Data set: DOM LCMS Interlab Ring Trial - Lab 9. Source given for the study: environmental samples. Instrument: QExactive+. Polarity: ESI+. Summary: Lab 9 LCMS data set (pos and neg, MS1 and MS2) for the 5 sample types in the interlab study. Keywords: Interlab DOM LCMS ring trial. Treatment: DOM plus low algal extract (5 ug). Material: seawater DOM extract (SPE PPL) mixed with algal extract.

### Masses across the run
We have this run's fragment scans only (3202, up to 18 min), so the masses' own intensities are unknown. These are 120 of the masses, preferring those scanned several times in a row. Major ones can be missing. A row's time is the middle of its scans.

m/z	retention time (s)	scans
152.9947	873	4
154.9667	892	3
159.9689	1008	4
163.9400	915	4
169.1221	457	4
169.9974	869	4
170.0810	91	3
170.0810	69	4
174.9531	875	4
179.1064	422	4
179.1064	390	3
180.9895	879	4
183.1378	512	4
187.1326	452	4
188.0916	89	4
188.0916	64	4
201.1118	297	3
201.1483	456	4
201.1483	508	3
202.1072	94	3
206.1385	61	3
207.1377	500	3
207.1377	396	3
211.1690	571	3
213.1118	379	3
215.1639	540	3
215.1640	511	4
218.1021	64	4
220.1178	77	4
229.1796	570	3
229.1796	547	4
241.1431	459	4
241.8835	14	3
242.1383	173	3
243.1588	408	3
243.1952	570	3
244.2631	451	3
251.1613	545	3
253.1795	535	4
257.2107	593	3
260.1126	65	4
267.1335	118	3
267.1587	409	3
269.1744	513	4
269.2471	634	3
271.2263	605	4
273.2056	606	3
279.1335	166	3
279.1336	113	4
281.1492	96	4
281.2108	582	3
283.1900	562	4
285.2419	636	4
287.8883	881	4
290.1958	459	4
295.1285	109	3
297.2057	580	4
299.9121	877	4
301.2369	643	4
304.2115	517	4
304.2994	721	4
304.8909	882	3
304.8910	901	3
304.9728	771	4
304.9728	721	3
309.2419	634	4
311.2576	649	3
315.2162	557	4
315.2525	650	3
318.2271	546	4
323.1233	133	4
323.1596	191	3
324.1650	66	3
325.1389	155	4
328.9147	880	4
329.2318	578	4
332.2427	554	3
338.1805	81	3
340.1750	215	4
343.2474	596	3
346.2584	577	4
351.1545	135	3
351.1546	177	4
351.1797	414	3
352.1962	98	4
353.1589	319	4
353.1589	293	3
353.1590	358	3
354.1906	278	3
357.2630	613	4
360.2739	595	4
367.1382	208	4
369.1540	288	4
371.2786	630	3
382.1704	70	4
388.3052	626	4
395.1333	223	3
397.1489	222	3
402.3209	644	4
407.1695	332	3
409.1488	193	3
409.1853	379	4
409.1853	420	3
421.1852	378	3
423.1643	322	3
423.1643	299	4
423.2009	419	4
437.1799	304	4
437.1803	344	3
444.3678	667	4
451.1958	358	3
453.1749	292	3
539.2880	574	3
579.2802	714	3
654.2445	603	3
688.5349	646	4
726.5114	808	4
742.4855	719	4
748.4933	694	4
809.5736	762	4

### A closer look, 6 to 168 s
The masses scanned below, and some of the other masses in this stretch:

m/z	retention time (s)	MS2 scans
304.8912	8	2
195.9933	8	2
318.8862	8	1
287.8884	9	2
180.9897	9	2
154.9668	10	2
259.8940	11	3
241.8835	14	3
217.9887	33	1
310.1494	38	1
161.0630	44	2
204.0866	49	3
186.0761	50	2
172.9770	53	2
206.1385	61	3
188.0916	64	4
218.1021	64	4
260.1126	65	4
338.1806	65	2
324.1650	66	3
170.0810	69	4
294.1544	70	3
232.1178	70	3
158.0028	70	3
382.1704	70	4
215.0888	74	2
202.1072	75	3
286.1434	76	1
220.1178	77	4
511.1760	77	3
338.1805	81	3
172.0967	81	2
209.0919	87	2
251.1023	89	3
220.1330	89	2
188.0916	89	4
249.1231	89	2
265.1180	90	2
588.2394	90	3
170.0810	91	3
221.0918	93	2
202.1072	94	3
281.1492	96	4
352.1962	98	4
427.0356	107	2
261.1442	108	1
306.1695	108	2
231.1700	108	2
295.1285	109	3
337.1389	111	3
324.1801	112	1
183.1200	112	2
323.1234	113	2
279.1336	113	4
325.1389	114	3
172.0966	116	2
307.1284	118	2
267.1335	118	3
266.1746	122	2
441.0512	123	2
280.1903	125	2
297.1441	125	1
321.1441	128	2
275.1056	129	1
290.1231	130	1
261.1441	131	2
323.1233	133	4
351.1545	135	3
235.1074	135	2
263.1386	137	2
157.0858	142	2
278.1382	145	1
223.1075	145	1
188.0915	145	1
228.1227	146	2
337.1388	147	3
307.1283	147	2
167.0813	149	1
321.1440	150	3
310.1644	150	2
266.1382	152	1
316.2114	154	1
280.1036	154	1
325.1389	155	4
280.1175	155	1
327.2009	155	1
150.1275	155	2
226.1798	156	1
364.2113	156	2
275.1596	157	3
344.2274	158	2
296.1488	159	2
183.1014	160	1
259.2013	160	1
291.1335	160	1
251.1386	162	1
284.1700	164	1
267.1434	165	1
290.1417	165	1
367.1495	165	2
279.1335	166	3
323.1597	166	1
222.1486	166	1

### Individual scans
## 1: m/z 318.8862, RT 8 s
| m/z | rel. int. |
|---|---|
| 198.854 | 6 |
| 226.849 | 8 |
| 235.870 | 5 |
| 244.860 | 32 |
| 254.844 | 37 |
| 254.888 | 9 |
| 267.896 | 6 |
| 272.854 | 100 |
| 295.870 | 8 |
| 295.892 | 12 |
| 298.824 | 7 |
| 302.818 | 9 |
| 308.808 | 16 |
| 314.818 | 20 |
Likely inorganic or metal-containing ion.

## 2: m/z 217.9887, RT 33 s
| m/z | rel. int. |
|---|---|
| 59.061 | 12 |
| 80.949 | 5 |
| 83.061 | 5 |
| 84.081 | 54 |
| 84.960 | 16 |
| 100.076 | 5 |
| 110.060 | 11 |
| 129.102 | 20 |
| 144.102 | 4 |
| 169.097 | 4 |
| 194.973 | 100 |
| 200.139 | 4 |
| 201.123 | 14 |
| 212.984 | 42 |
No confident match or formula.

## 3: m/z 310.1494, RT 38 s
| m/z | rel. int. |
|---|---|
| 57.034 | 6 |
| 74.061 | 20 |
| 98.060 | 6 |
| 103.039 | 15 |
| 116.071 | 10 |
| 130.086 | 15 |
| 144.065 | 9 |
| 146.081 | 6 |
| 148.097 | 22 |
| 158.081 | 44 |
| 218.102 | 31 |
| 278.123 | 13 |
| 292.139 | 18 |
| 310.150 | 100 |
Mass differences fit H2O to 292.139, CH4O to 278.123, C6H10O5 to 148.097, C6H12O6 to 130.086. Assigned product ions: 218.102 C9H16NO5+, 158.081 C7H12NO3+, 148.097 C6H14NO3+, 74.061 C3H8NO+. C12H24NO8+; most likely C12H23NO8 as [M+H]+. No structure assigned.
Structure candidates for C12H23NO8 [M+H]+, most likely first: COC1OC(CC2(CO)NCC(O)C2O)C(O)C(O)C1O: 0.07; COC1OC(CN2CC(O)C(O)C2CO)C(O)C(O)C1O: 0.05; none of these: 0.88

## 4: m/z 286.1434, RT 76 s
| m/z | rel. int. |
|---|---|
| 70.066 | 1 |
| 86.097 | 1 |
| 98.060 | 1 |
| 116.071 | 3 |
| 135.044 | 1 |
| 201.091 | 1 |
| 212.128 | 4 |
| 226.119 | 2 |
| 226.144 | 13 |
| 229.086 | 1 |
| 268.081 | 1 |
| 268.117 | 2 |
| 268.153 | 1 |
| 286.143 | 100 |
Small ions: 116.071 C5H10NO2+, 98.060 C5H8NO+, 86.097 C5H12N+, 70.066 C4H8N+.

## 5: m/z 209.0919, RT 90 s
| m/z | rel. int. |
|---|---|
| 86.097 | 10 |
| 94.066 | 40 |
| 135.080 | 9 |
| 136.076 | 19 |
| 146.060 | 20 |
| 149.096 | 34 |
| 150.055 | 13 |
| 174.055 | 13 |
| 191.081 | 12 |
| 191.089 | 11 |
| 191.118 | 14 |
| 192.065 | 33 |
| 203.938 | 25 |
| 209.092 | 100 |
Mass differences fit NH3 to 192.065, H2O to 191.081, H2O + NH3 to 174.055. Fragments: 192.065 C10H10NO3+, 146.060 C9H8NO+, 136.076 C8H10NO+, 94.066 C6H8N+. [M+H]+ of C10H12N2O3; a weak lead is Kynurenine, Nc1ccccc1C(=O)CC(N)C(=O)O or something close to it.
Structure candidates for C10H12N2O3 [M+H]+, most likely first: Kynurenine, Nc1ccccc1C(=O)CC(N)C(=O)O: 0.30; none of these: 0.70

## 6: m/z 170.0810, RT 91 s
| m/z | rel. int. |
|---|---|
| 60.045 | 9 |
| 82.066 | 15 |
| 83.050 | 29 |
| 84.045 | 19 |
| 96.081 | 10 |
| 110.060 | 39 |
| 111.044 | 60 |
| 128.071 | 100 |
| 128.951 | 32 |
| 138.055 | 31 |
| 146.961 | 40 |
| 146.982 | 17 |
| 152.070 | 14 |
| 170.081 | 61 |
Assigned product ions: 128.071 C6H10NO2+, 111.044 C6H7O2+. Composition C8H12NO3+; not identified further.

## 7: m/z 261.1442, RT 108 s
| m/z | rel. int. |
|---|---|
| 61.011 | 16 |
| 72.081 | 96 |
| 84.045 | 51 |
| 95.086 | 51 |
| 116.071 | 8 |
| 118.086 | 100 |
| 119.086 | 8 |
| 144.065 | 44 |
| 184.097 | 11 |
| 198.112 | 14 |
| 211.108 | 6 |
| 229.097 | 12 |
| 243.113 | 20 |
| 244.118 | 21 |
Mass differences fit NH3 to 244.118. Small ions: 144.065 C6H10NO3+, 118.086 C5H12NO2+, 116.071 C5H10NO2+, 95.086 C7H11+, 84.045 C4H6NO+. Commonly read as 84.045 (glutamate or glutamine fragment), though other structures fit.

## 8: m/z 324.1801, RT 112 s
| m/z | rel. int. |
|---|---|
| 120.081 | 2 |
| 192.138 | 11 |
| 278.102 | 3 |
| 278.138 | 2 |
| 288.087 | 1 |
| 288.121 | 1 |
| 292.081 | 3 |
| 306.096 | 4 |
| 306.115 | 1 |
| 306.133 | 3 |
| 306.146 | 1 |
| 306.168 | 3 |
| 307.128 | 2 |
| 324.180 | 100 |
Mass differences fit C5H8O4 to 192.138. Best ion formula, uncertain: C17H26NO5+. This ion alone may not settle the call.

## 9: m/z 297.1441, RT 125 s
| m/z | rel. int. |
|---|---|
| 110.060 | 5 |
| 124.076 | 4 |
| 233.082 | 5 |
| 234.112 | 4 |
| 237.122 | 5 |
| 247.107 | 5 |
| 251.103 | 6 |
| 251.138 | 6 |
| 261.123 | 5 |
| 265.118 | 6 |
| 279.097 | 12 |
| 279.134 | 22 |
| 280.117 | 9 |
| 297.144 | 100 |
Mass differences fit H2O to 279.134, CH4O to 265.118, 2 H2O to 261.123, C2H6O to 251.103. C14H21N2O5+; most likely C14H20N2O5 as [M+H]+. No structure assigned. Class: Carboxylic acids and derivatives. This scan alone may not settle the call.

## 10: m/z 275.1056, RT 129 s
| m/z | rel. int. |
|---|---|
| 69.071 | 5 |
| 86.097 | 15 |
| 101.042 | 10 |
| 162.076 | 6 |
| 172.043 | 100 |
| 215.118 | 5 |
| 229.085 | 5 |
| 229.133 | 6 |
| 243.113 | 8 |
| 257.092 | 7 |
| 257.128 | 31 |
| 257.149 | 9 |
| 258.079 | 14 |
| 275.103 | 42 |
Mass differences fit NH3 to 258.079. Peaks explained: 258.079 C11H16NO4S+, 172.043 C7H10NO2S+, 101.042 C5H9S+, 86.097 C5H12N+. Best ion formula, uncertain: C11H19N2O4S+.

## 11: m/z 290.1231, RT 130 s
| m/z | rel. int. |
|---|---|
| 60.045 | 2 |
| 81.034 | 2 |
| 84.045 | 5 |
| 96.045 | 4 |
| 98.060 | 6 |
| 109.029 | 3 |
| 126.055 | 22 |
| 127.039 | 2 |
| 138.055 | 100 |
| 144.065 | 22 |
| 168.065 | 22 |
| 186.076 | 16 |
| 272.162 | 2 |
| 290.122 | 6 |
Composition C12H20NO7+; not identified further.
Structure candidates for C12H19NO7 [M+H]+, most likely first: C=C(C)C(=O)OC1OC(CO)C(O)C(O)C1NC(C)=O: 0.13; CC(=O)N(C(=O)C1CC1)C1C(O)OC(CO)C(O)C1O (in silico): 0.04; C=C(C)C(=O)OCC1OC(O)C(NC(C)=O)C(O)C1O: 0.03; none of these: 0.80

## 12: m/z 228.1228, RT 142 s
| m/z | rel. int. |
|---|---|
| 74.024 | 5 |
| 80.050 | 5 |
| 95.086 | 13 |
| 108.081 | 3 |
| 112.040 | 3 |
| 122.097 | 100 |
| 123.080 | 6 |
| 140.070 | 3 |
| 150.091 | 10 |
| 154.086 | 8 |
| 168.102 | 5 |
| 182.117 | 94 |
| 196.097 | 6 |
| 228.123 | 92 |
Fragments: 182.117 C10H16NO2+, 122.097 C8H12N+. C11H18NO4+; most likely C11H17NO4 as [M+H]+. No structure assigned.
Structure candidates for C11H17NO4 [M+H]+, most likely first: C=C(C)C1CNC(C(=O)O)C1CC(=O)OC (in silico): 0.15; none of these: 0.85

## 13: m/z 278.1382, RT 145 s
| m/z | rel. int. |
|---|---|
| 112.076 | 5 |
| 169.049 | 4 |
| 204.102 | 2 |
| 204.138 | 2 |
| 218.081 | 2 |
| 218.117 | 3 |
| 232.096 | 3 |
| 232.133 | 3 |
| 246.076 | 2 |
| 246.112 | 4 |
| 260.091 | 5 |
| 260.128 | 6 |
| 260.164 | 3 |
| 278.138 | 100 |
Fragments: 260.128 C15H18NO3+, 169.049 C8H9O4+, 112.076 C6H10NO+. Composition C15H20NO4+; not identified further.

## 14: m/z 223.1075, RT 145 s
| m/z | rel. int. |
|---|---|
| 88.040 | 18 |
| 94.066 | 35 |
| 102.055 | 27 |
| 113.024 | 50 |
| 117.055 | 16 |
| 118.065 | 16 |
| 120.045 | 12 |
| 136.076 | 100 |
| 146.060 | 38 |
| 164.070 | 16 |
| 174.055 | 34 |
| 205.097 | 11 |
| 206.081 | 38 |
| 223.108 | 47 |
C11H15N2O3+; most likely C11H14N2O3 as [M+H]+. No structure assigned.
Structure candidates for C11H14N2O3 [M+H]+, most likely first: methyl 2-amino-4-(2-aminophenyl)-4-oxobutanoate, COC(=O)C(N)CC(=O)c1ccccc1N (in silico): 0.14; methyl kynurenine, CC(N)(CC(=O)c1ccccc1N)C(=O)O: 0.04; none of these: 0.82

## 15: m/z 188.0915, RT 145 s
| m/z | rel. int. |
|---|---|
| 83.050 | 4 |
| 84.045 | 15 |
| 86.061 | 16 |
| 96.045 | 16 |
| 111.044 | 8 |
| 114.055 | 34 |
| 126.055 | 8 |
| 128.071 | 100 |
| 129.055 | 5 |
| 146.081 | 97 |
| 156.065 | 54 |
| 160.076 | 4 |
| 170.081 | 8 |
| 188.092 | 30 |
Composition C8H14NO4+; not identified further. Class: Organooxygen compounds.

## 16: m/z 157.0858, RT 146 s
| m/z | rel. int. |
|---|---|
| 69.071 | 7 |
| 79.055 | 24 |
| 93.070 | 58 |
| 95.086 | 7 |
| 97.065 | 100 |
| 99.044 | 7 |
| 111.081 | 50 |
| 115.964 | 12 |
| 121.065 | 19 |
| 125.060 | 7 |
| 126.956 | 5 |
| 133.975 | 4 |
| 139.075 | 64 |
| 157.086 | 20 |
Composition C8H13O3+; not identified further.

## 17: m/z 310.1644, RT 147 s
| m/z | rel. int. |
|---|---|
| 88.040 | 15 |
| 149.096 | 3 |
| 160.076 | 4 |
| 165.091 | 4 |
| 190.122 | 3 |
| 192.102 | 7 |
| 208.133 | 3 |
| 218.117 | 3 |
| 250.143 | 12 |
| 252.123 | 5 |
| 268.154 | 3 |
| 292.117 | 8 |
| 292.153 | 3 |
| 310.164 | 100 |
Assigned product ions: 250.143 C14H20NO3+, 192.102 C11H14NO2+, 88.040 C3H6NO2+. Composition C16H24NO5+; not identified further.

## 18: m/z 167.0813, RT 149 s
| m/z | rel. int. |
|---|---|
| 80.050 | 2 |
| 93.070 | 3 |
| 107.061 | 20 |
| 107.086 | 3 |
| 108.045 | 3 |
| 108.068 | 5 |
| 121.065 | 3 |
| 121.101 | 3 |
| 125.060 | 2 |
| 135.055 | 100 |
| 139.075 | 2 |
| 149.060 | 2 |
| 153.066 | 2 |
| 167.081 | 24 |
Fragments: 135.055 C7H7N2O+, 107.061 C6H7N2+. C8H11N2O2+; most likely C8H10N2O2 as [M+H]+. No structure assigned.

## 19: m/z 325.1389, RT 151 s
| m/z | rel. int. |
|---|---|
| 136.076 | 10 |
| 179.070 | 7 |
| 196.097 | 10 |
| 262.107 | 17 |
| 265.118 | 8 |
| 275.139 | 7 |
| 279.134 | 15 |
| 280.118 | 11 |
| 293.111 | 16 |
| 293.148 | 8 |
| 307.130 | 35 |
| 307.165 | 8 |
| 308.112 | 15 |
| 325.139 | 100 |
Assigned ions: 307.130 C15H19N2O5+, 280.118 C14H18NO5+, 279.134 C14H19N2O4+, 196.097 C10H14NO3+. C15H21N2O6+; most likely C15H20N2O6 as [M+H]+. No structure assigned.
Structure candidates for C15H20N2O6 [M+H]+, most likely first: COc1ccc(CC(NC(CCC(N)=O)C(=O)O)C(=O)O)cc1 (in silico): 0.07; COC(=O)C(Cc1ccc(O)cc1)NC(=O)CCC(N)C(=O)O (in silico): 0.05; COc1ccc(CC(NC(=O)CCC(N)C(=O)O)C(=O)O)cc1 (in silico): 0.04; none of these: 0.84

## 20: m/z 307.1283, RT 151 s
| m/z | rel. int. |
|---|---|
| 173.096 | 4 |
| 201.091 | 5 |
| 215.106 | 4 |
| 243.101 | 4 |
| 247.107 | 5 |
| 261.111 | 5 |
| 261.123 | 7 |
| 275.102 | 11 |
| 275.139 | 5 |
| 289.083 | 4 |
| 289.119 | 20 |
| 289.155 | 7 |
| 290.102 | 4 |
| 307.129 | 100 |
Composition C15H19N2O5+; not identified further.

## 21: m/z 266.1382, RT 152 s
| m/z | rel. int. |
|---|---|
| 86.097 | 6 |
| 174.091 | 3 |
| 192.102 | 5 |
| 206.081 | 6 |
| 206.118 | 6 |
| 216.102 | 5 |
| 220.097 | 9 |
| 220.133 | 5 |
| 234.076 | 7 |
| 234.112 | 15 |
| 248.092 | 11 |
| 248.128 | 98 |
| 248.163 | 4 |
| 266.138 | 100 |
Peaks explained: 248.128 C14H18NO3+, 234.112 C13H16NO3+, 220.097 C12H14NO3+, 206.118 C12H16NO2+, 206.081 C11H12NO3+, 86.097 C5H12N+. Composition C14H20NO4+; not identified further.

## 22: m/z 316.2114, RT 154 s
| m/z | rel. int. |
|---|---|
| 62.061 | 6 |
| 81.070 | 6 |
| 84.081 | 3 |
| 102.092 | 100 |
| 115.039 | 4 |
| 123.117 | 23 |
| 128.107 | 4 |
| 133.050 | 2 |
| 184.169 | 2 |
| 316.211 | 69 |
C16H30NO5+; most likely C16H29NO5 as [M+H]+. No structure assigned.
Structure candidates for C16H29NO5 [M+H]+, most likely first: COC(=O)CCC(=O)OCCN1C(C)(C)CC(O)CC1(C)C: 0.11; CC1(C)CC(OC(=O)CCCC(=O)O)CC(C)(C)N1CCO (in silico): 0.03; COC(=O)CCC(=O)OC1CC(C)(C)N(CCO)C(C)(C)C1 (in silico): 0.03; none of these: 0.83

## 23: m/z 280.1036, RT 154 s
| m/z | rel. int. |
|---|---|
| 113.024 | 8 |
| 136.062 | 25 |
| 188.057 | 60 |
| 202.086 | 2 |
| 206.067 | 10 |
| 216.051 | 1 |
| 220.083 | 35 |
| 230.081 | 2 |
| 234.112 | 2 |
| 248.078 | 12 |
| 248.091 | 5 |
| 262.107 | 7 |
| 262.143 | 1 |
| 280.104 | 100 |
C11H14N5O4+; most likely C11H13N5O4 as [M+H]+. No structure assigned. Class: Carboxylic acids and derivatives.
Structure candidates for C11H13N5O4 [M+H]+, most likely first: COC(=O)CC(Nc1ncnc2nc[nH]c12)C(=O)OC (in silico): 0.17; none of these: 0.83

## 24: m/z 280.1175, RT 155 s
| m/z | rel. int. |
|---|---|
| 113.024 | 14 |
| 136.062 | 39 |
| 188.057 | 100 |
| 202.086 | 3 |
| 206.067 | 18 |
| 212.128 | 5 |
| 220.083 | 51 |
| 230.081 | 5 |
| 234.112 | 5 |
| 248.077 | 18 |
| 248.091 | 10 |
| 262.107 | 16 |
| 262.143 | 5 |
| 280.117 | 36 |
Assigned product ions: 262.107 C14H16NO4+, 188.057 C7H10NO5+, 136.062 C4H10NO4+. Composition C14H18NO5+; not identified further.

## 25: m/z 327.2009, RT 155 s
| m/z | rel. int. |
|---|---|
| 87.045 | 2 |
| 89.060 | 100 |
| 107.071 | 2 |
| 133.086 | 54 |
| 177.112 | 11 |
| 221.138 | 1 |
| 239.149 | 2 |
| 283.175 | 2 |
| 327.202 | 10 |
Composition C14H31O8+; not identified further.

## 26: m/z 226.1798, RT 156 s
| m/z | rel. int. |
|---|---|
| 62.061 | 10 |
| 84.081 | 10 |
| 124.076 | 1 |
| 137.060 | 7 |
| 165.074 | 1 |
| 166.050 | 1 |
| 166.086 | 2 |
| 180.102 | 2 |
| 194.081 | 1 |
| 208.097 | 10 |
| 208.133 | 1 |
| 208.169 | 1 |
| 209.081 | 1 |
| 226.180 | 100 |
Best ion formula, uncertain: C13H24NO2+.

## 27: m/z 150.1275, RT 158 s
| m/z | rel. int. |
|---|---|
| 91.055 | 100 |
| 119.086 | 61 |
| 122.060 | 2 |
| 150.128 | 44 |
Composition C10H16N+; not identified further.

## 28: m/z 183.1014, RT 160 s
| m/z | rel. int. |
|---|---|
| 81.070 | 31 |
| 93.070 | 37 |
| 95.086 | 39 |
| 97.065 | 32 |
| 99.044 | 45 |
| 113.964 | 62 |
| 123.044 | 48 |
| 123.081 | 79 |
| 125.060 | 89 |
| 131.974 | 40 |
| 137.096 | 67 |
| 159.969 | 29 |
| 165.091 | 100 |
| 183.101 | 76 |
Fragment formulas: 165.091 C10H13O2+, 125.060 C7H9O2+, 123.081 C8H11O+. C10H15O3+; most likely C10H14O3 as [M+H]+. No structure assigned.

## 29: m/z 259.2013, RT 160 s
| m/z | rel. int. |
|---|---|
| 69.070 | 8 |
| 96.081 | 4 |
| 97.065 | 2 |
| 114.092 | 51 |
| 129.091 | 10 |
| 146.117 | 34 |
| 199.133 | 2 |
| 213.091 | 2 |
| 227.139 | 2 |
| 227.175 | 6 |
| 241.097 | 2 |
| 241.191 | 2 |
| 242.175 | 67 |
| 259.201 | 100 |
C13H27N2O3+; most likely C13H26N2O3 as [M+H]+. No structure assigned. Class: Fatty Acyls.
Structure candidates for C13H26N2O3 [M+H]+, most likely first: methyl 6-(6-aminohexanoylamino)hexanoate, COC(=O)CCCCCNC(=O)CCCCCN (in silico): 0.21; none of these: 0.79

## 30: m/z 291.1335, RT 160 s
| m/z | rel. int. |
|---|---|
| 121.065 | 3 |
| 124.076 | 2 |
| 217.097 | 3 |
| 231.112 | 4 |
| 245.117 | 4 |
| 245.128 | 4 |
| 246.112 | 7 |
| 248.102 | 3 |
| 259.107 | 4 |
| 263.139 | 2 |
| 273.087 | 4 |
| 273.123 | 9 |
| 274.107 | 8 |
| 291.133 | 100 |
Composition C15H19N2O4+; not identified further.

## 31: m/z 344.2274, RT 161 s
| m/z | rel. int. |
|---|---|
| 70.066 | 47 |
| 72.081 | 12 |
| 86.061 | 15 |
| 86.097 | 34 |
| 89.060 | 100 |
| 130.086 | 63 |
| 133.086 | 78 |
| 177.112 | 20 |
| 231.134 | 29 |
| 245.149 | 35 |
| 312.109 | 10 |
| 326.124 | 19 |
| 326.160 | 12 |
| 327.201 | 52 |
Composition C14H34NO8+; not identified further.

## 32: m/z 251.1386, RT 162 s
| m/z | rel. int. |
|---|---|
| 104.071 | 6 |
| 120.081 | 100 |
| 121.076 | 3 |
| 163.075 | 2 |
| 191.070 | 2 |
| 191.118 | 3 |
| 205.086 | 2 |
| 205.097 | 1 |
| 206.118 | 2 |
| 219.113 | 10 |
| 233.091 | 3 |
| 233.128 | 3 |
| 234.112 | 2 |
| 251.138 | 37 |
C13H19N2O3+; most likely C13H18N2O3 as [M+H]+. No structure assigned.
Structure candidates for C13H18N2O3 [M+H]+, most likely first: COC(=O)C(C)NC(=O)C(N)Cc1ccccc1: 0.13; none of these: 0.87

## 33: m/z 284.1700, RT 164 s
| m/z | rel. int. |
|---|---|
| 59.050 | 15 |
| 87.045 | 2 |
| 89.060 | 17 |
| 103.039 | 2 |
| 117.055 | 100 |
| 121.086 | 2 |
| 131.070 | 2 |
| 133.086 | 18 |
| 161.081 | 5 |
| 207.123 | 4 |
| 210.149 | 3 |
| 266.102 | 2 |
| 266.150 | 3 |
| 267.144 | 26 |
Mass differences fit NH3 to 267.144. Tentatively COC(=O)COCCOCCOCCOCCO (C11H22O7, [M+NH4]+). Class: Carboxylic acids and derivatives.
Structure candidates for C11H22O7 [M+NH4]+, most likely first: COC(=O)COCCOCCOCCOCCO: 0.69; none of these: 0.31

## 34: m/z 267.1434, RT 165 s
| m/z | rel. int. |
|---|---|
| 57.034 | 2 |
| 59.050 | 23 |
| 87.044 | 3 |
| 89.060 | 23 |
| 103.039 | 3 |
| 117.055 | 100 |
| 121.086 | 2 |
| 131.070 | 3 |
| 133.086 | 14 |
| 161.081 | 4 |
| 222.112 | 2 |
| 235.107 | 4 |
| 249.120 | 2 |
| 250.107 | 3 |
Comes out with scan 33, and together they fit one molecule, C11H22O7, as [M+NH4]+ there and [M+H]+ here. That would make the ion C11H23O7+.
Structure candidates for C11H22O7 [M+H]+, most likely first: COC(=O)COCCOCCOCCOCCO: 0.22; none of these: 0.78

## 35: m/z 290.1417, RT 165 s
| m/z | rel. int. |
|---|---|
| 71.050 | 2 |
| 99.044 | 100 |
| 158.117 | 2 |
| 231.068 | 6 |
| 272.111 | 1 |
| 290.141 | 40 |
Assigned ions: 231.068 C10H15O4S+, 99.044 C5H7O2+. Composition C13H24NO4S+; not identified further.

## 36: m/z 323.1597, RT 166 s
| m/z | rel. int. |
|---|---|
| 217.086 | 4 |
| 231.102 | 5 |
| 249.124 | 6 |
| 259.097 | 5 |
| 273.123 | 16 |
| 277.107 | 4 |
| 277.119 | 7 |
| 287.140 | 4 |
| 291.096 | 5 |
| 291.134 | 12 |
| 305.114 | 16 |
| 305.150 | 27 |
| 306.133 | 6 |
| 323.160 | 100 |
Assigned product ions: 305.150 C16H21N2O4+, 291.134 C15H19N2O4+, 277.119 C14H17N2O4+, 259.097 C15H15O4+, 249.124 C13H17N2O3+, 231.102 C14H15O3+. Composition C16H23N2O5+; not identified further.

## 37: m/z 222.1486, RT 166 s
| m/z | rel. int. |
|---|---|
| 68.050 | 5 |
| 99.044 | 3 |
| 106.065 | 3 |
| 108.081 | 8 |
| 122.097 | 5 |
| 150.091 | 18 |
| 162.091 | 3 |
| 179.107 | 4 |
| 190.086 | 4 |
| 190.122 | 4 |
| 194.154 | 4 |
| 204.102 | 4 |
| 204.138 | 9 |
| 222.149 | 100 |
Assigned ions: 204.138 C13H18NO+, 150.091 C9H12NO+, 122.097 C8H12N+, 108.081 C7H10N+. Composition C13H20NO2+; not identified further.

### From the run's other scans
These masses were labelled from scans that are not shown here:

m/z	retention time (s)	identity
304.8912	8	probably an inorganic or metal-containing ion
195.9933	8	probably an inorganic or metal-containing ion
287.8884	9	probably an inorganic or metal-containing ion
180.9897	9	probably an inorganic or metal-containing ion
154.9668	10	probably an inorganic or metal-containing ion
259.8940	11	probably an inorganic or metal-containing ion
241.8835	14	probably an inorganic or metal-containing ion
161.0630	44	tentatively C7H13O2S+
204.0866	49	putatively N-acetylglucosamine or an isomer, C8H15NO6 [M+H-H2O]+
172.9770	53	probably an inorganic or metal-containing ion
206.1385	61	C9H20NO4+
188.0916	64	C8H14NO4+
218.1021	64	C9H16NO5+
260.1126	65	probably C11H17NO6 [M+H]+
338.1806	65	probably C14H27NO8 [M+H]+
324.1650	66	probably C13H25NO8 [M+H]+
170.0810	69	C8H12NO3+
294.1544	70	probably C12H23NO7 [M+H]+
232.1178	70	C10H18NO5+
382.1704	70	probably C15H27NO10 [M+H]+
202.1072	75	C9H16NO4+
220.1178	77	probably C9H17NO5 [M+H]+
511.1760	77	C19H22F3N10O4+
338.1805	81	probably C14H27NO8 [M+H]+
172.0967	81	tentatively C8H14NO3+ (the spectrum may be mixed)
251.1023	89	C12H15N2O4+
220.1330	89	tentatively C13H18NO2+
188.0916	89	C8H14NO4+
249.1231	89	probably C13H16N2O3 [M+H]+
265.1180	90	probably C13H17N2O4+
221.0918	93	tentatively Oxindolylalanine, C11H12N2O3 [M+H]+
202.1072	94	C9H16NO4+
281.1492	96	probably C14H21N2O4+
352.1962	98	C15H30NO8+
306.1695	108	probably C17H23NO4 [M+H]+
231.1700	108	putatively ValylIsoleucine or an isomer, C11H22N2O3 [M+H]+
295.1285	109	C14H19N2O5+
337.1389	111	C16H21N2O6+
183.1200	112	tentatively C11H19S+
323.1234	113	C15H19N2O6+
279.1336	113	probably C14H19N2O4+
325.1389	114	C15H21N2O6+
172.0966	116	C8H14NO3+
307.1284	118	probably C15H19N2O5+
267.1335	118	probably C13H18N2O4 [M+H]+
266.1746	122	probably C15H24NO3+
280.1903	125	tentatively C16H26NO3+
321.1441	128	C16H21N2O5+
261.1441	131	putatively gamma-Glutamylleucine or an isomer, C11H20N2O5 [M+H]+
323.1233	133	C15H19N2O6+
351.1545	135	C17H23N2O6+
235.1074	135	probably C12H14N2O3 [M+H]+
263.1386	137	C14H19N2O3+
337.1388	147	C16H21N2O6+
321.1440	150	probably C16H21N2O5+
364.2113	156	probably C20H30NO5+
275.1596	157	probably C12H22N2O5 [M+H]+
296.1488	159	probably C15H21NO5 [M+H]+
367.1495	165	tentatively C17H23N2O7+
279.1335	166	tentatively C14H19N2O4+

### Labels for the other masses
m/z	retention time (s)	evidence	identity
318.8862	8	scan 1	probably an inorganic or metal-containing ion
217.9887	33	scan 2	unknown
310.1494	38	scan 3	probably C12H23NO8 [M+H]+
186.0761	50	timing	probably [M+H-2H2O]+ of the molecule that gives 204.0866 (putatively N-acetylglucosamine or an isomer)
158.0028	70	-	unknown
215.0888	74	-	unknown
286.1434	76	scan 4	unknown
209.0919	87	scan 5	tentatively Kynurenine or an isomer, C10H12N2O3 [M+H]+
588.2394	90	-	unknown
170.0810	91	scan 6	C8H12NO3+
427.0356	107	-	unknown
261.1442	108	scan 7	unknown
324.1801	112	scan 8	tentatively C17H26NO5+
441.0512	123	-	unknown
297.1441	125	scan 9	probably C14H20N2O5 [M+H]+
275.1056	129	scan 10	tentatively C11H19N2O4S+
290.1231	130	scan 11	C12H20NO7+
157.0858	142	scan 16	C8H13O3+
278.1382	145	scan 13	C15H20NO4+
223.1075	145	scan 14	probably C11H14N2O3 [M+H]+
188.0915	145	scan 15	C8H14NO4+
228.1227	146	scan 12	probably C11H17NO4 [M+H]+
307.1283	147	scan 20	C15H19N2O5+
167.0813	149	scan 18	probably C8H10N2O2 [M+H]+
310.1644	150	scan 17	C16H24NO5+
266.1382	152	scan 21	C14H20NO4+
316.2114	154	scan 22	probably C16H29NO5 [M+H]+
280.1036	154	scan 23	probably C11H13N5O4 [M+H]+
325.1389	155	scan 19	probably C15H20N2O6 [M+H]+
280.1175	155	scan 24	C14H18NO5+
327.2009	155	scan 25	C14H31O8+, in a PEG-type series, so probably a contaminant
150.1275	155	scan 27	C10H16N+
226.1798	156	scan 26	tentatively C13H24NO2+
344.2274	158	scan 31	C14H34NO8+, in a PEG-type series, so probably a contaminant
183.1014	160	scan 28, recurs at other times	probably C10H14O3 [M+H]+ (perhaps background, or a peak's tail)
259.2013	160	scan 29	probably C13H26N2O3 [M+H]+
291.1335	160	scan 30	C15H19N2O4+
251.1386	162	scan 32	probably C13H18N2O3 [M+H]+
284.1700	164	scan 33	tentatively COC(=O)COCCOCCOCCOCCO, C11H22O7 [M+NH4]+, usually a lab contaminant
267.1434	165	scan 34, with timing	probably [M+H]+ of the molecule that gives 284.1700 (tentatively COC(=O)COCCOCCOCCOCCO), usually a lab contaminant
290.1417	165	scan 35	C13H24NO4S+
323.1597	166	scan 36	C16H23N2O5+
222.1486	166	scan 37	C13H20NO2+

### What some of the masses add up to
- At 49 s, 2 masses probably come from one molecule, putatively N-acetylglucosamine or an isomer (C8H15NO6): 204.0866 [M+H-H2O]+ and 186.0761 [M+H-2H2O]+.
- At 164 s, 2 masses probably come from one molecule, tentatively COC(=O)COCCOCCOCCOCCO (C11H22O7), usually a lab contaminant: 284.1700 [M+NH4]+ and 267.1434 [M+H]+.